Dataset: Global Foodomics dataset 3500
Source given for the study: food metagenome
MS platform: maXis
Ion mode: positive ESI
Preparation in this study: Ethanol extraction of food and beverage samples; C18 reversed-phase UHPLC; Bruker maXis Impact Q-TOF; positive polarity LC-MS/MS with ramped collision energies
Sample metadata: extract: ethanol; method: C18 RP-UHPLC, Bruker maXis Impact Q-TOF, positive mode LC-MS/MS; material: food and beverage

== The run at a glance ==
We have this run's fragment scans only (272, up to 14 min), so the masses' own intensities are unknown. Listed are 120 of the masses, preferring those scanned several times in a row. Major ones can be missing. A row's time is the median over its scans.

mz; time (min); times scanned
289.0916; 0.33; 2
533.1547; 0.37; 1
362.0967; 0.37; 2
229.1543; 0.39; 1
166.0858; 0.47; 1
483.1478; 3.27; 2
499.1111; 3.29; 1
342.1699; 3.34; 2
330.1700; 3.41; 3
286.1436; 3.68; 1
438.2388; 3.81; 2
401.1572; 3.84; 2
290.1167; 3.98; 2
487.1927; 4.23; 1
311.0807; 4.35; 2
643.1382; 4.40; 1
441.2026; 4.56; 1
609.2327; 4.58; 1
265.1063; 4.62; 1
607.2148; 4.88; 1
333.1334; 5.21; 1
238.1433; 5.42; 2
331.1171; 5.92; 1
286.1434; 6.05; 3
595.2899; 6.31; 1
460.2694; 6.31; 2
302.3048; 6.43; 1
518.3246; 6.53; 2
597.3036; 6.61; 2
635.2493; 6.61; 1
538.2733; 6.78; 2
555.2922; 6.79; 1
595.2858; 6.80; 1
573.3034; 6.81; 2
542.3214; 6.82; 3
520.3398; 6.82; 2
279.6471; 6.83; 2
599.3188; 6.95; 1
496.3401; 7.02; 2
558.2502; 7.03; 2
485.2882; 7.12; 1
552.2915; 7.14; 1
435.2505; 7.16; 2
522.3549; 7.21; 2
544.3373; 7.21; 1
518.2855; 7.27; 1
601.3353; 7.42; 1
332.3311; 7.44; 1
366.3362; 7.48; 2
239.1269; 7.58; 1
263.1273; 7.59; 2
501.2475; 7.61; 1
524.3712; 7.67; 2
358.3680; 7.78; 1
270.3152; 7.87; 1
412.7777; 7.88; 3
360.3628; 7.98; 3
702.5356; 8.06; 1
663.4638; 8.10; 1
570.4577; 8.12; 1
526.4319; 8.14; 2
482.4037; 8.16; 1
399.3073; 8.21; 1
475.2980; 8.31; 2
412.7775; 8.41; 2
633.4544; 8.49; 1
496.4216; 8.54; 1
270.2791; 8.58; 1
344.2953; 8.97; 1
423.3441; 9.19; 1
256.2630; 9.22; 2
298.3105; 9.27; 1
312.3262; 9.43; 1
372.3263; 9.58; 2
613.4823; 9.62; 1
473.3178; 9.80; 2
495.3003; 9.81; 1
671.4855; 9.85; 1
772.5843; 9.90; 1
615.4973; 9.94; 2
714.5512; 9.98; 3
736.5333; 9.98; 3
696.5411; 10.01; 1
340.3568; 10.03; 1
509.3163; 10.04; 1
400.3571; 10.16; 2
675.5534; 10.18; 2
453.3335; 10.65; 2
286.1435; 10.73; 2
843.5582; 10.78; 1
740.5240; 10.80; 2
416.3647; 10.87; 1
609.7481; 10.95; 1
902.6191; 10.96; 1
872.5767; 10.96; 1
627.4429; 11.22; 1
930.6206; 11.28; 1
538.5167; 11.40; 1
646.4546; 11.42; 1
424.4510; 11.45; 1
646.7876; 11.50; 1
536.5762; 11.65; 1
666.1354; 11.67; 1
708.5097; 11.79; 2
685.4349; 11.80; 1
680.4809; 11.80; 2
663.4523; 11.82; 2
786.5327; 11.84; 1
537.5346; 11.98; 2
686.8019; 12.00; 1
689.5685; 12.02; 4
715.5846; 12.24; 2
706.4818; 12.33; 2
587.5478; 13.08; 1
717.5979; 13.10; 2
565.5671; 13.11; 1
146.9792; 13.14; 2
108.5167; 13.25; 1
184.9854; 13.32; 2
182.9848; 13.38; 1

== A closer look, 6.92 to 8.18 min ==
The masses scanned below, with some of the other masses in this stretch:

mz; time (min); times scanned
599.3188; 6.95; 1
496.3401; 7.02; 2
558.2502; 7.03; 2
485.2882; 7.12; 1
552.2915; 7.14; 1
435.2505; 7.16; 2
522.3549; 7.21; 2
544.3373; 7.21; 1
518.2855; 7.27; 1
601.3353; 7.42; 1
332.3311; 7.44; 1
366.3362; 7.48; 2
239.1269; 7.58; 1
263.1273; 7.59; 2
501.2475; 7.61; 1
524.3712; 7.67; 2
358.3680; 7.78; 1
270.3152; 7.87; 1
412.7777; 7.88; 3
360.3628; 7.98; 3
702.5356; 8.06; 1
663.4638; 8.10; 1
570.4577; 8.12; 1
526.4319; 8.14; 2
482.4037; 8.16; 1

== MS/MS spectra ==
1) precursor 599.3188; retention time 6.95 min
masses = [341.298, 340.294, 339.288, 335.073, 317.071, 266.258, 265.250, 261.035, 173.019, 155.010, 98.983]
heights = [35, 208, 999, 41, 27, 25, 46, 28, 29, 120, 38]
Ion C27H52O12P+, likely [M+H]+ of C27H51O12P; structure open. Confidence 0.99. Likely class: Glycerophospholipids.
Fragment ions:
  155.010: C3H8O5P+
  265.250: C18H33O+
  335.073: C9H20O11P+
  339.288: C21H39O3+

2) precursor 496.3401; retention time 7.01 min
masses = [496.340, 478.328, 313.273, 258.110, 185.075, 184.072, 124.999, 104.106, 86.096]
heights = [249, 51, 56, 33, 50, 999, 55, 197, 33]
Lipid: LPC 16:0 (C24H50NO7P, [M+H]+). The spectrum gives chain length, not branching or attachment site.
Fragment ions:
  104.106: C5H14NO+
  124.999: C2H6O4P+
  184.072: C5H15NO4P+
  313.273: C19H37O3+
  478.328: C24H49NO6P+ loss of H2O
  496.340: C24H51NO7P+ precursor

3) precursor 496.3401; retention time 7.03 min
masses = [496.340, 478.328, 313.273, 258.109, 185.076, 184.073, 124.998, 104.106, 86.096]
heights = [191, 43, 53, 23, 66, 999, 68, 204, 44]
LPC 16:0, C24H50NO7P, [M+H]+; lysophosphatidylcholine by its class-specific fragments.
Fragment ions:
  86.096: C5H12N+
  104.106: C5H14NO+
  124.998: C2H6O4P+
  184.073: C5H15NO4P+
  313.273: C19H37O3+
  478.328: C24H49NO6P+ loss of H2O
  496.340: C24H51NO7P+ precursor

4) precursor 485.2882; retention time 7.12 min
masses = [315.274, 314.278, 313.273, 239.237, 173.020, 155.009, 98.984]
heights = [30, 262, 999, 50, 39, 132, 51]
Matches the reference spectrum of LPG 16:0: C22H45O9P, ion [M+H]+.
Fragment ions:
  155.009: C3H8O5P+
  173.020: C3H10O6P+
  239.237: C16H31O+
  313.273: C19H37O3+

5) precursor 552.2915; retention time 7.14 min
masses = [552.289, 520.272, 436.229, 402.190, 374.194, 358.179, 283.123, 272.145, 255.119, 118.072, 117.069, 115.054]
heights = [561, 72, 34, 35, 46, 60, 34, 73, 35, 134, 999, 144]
Small ions: 117.069 C9H9+, 115.054 C9H7+.

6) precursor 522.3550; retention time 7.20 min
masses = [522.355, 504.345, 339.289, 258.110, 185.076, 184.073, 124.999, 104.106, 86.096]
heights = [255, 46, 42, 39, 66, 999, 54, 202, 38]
Level 3: LPC 18:1 | C26H52NO7P | [M+H]+.
Fragment ions:
  104.106: C5H14NO+
  124.999: C2H6O4P+
  184.073: C5H15NO4P+
  339.289: C21H39O3+
  504.345: C26H51NO6P+ loss of H2O
  522.355: C26H53NO7P+ precursor

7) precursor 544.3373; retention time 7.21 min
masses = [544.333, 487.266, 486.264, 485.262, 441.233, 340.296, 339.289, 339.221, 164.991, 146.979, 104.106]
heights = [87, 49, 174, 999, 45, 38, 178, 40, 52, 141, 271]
Comes out with scan 6, and the two masses fit one molecule, C26H52NO7P, as [M+H]+ there and [M+Na]+ here. That would make the ion C26H52NNaO7P+.
Fragment ions:
  104.106: C5H14NO+
  164.991: C2H7NaO5P+
  339.289: C21H39O3+
  441.233: C21H39NaO6P+
  485.262: C23H43NaO7P+ loss of C3H9N
  544.333: C26H52NNaO7P+ precursor

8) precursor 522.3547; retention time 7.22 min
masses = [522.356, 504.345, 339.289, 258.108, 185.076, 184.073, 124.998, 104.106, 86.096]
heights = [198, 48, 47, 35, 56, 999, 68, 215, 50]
lysophosphatidylcholine; LPC 18:1; C26H52NO7P; [M+H]+. The chain is known only by its carbons and double bonds.
Fragment ions:
  86.096: C5H12N+
  104.106: C5H14NO+
  124.998: C2H6O4P+
  184.073: C5H15NO4P+
  339.289: C21H39O3+
  504.345: C26H51NO6P+ loss of H2O
  522.356: C26H53NO7P+ precursor

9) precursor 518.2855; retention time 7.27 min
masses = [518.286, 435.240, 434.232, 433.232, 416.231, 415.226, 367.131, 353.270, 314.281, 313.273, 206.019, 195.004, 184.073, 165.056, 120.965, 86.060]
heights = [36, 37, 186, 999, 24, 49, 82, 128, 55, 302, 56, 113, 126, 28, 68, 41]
Ion C23H46NNaO8P+, likely [M+Na]+ of C23H46NO8P; structure open. Confidence 0.73.
Fragment ions:
  86.060: C4H8NO+
  206.019: C4H10NNaO5P+
  313.273: C19H37O3+
  518.286: C23H46NNaO8P+ precursor
Ranked candidates for C23H46NO8P [M+Na]+:
  CCCCCCCCCCCCCCCC(=O)OCC(O)COP(=O)(O)OCCNC(C)=O 0.39
  other 0.61

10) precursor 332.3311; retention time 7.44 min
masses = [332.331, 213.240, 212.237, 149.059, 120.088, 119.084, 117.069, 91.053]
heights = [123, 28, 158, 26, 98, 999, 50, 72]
Ion formula C23H42N+; adduct and structure open. Confidence 1.00.
Fragment ions:
  91.053: C7H7+
  117.069: C9H9+
  119.084: C9H11+
  212.237: C14H30N+
  332.331: C23H42N+ precursor

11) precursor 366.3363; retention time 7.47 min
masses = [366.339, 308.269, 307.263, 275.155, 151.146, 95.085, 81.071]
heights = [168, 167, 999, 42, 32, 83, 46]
Ion C23H44NO2+, likely [M]+ of C23H44NO2; structure open. Confidence 0.91.
Fragment ions:
  95.085: C7H11+
  307.263: C20H35O2+ loss of C3H9N
  366.339: C23H44NO2+ precursor

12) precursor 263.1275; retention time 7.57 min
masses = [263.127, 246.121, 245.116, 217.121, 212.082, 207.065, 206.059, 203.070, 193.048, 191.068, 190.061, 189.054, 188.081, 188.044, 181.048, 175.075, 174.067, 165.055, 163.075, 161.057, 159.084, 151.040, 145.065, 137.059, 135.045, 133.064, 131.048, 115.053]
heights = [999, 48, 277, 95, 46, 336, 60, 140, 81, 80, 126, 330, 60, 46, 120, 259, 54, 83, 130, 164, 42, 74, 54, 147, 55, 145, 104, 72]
Ion formula C15H19O4+; adduct and structure open. Confidence 0.99.
Fragment ions:
  131.048: C9H7O+
  133.064: C9H9O+
  137.059: C8H9O2+
  145.065: C10H9O+
  163.075: C10H11O2+
  174.067: C11H10O2+•
  175.075: C11H11O2+ loss of C4H8O2
  181.048: C9H9O4+ loss of C6H10
  188.081: C12H12O2+•
  189.054: C11H9O3+ loss of C4H10O
  190.061: C11H10O3+•
  191.068: C11H11O3+ loss of C4H8O
  193.048: C10H9O4+ loss of C5H10
  203.070: C12H11O3+ loss of C3H8O
  207.065: C11H11O4+ loss of C4H8
  212.082: C14H12O2+•
  217.121: C14H17O2+ loss of CH2O2
  245.116: C15H17O3+ loss of H2O
  263.127: C15H19O4+ precursor

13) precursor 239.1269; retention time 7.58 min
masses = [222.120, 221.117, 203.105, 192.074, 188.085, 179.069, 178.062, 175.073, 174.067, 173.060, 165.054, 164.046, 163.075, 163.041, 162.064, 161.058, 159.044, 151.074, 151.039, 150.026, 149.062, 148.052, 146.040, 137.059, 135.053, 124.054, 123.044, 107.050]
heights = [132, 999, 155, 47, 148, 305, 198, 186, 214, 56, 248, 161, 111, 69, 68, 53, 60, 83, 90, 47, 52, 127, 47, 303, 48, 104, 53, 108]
Ion C13H19O4+, likely [M+H]+ of C13H18O4; structure open. Confidence 0.98. Likely class: Benzene and substituted derivatives.
Fragment ions:
  137.059: C8H9O2+
  148.052: C9H8O2+•
  151.074: C9H11O2+ loss of C4H8O2
  159.044: C10H7O2+
  161.058: C10H9O2+
  163.075: C10H11O2+ loss of C3H8O2
  164.046: C9H8O3+•
  165.054: C9H9O3+ loss of C4H10O
  173.060: C11H9O2+
  174.067: C11H10O2+•
  175.073: C11H11O2+
  178.062: C10H10O3+•
  179.069: C10H11O3+ loss of C3H8O
  203.105: C13H15O2+ loss of 2 H2O
  221.117: C13H17O3+ loss of H2O
Ranked candidates for C13H18O4 [M+H]+:
  4-O-methylolivetolcarboxylic acid, CCCCCc1cc(OC)cc(O)c1C(=O)O 0.14
  4-hydroxy-2-methoxy-6-pentylbenzoic acid, CCCCCc1cc(O)cc(OC)c1C(=O)O (in silico) 0.03
  other 0.83

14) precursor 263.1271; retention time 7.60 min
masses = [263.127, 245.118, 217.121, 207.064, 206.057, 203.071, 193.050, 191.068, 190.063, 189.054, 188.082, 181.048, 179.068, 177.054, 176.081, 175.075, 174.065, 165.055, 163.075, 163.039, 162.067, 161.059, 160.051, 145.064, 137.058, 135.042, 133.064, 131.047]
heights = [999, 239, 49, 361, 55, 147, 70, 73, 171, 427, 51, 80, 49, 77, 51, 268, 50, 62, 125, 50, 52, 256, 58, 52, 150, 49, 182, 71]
Ion formula C15H19O4+; adduct and structure open. Confidence 1.00.
Fragment ions:
  133.064: C9H9O+
  145.064: C10H9O+
  160.051: C10H8O2+•
  161.059: C10H9O2+
  162.067: C10H10O2+•
  163.075: C10H11O2+
  175.075: C11H11O2+ loss of C4H8O2
  177.054: C10H9O3+ loss of C5H10O
  179.068: C10H11O3+ loss of C5H8O
  181.048: C9H9O4+ loss of C6H10
  188.082: C12H12O2+•
  189.054: C11H9O3+ loss of C4H10O
  206.057: C11H10O4+•
  207.064: C11H11O4+ loss of C4H8
  217.121: C14H17O2+ loss of CH2O2
  263.127: C15H19O4+ precursor

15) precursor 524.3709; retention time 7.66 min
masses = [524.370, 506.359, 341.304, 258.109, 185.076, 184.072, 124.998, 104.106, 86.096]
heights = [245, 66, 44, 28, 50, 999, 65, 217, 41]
Lipid: LPC 18:0 (C26H54NO7P, [M+H]+). Branching and the place of the chain on the backbone are not determined.
Fragment ions:
  86.096: C5H12N+
  104.106: C5H14NO+
  124.998: C2H6O4P+
  184.072: C5H15NO4P+
  341.304: C21H41O3+
  506.359: C26H53NO6P+ loss of H2O
  524.370: C26H55NO7P+ precursor

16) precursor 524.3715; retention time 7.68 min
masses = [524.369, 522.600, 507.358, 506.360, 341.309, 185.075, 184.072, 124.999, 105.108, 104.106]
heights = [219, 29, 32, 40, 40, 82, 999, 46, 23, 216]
Fragments are those of a lysophosphatidylcholine. Mass fits LPC 18:0, C26H54NO7P, as [M+H]+.
Fragment ions:
  104.106: C5H14NO+
  124.999: C2H6O4P+
  184.072: C5H15NO4P+
  524.369: C26H55NO7P+ precursor

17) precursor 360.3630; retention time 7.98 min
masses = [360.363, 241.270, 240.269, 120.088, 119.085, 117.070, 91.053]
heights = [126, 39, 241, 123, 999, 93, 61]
Ion formula C25H46N+; adduct and structure open. Confidence 0.99.
Fragment ions:
  91.053: C7H7+
  117.070: C9H9+
  119.085: C9H11+
  360.363: C25H46N+ precursor

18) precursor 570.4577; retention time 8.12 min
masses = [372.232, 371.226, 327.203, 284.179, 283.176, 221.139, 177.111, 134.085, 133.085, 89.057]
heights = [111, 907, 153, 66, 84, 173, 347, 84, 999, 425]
Ion C29H64NO9+, likely [M+NH4]+ of C29H60O9; structure open. Confidence 0.94.
Fragment ions:
  133.085: C6H13O3+
  177.111: C8H17O4+
  221.139: C13H19NO2+•
  371.226: C16H35O9+
Ranked candidates for C29H60O9 [M+NH4]+:
  CCCCCCCCCCCC(C)OCCOCCOCCOCCOCCOCCOCCOCCO 0.26
  CCCCCCCCCCCCCOCCOCCOCCOCCOCCOCCOCCOCCO 0.14
  CCCCCCCCCCC(CC)OCCOCCOCCOCCOCCOCCOCCOCCO (in silico) 0.04
  CCCCCCC(CCCCCC)OCCOCCOCCOCCOCCOCCOCCOCCO (in silico) 0.03
  other 0.53

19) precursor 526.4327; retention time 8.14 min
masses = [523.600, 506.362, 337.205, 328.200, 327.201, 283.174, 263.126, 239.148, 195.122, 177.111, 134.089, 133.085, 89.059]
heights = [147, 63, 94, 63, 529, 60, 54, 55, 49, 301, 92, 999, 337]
Ion C27H60NO8+, likely [M+NH4]+ of C27H56O8; structure open. Confidence 0.96.
Fragment ions:
  195.122: C8H19O5+
  239.148: C10H23O6+
  283.174: C12H27O7+
  327.201: C14H31O8+
Ranked candidates for C27H56O8 [M+NH4]+:
  CCCCCCCCCCCCCOCCOCCOCCOCCOCCOCCOCCO 0.19
  CCCCCCCCCCCC(C)OCCOCCOCCOCCOCCOCCOCCO (in silico) 0.10
  other 0.71

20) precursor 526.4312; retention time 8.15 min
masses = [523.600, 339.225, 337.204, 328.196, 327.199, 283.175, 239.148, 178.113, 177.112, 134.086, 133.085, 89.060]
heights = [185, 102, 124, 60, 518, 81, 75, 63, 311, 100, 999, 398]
Ion C27H60NO8+, likely [M+NH4]+ of C27H56O8; structure open. Confidence 0.95.
Fragment ions:
  239.148: C10H23O6+
  327.199: C14H31O8+
  328.196: C13H30NO8+
Ranked candidates for C27H56O8 [M+NH4]+:
  CCCCCCCCCCCCCOCCOCCOCCOCCOCCOCCOCCO 0.19
  CCCCCCCCCCCC(C)OCCOCCOCCOCCOCCOCCOCCO (in silico) 0.10
  other 0.71

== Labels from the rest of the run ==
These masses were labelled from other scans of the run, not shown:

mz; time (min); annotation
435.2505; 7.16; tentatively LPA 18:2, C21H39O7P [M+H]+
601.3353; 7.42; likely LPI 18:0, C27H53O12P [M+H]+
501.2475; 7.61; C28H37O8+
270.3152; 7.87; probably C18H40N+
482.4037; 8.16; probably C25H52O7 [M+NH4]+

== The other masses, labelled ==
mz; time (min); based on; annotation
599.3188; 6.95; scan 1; probably C27H51O12P [M+H]+
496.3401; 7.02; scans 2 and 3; LPC 16:0, C24H50NO7P [M+H]+
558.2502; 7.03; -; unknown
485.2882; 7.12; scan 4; putatively LPG 16:0, C22H45O9P [M+H]+
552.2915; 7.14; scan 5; unknown
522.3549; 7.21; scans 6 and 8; LPC 18:1, C26H52NO7P [M+H]+
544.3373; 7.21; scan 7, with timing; probably [M+Na]+ of the molecule that gives 522.3549 (LPC 18:1)
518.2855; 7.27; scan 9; probably C23H46NO8P [M+Na]+
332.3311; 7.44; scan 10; C23H42N+
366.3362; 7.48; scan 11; probably C23H44NO2 [M]+
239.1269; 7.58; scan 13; probably C13H18O4 [M+H]+
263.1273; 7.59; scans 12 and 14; C15H19O4+
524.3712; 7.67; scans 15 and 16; LPC 18:0, C26H54NO7P [M+H]+
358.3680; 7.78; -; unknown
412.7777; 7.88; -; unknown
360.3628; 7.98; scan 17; C25H46N+
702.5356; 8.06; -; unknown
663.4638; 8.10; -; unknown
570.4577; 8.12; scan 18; probably C29H60O9 [M+NH4]+
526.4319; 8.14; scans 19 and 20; probably C27H56O8 [M+NH4]+

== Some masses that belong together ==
- At 7.21 min, 2 masses probably come from one molecule, LPC 18:1 (C26H52NO7P): 522.3549 [M+H]+ and 544.3373 [M+Na]+.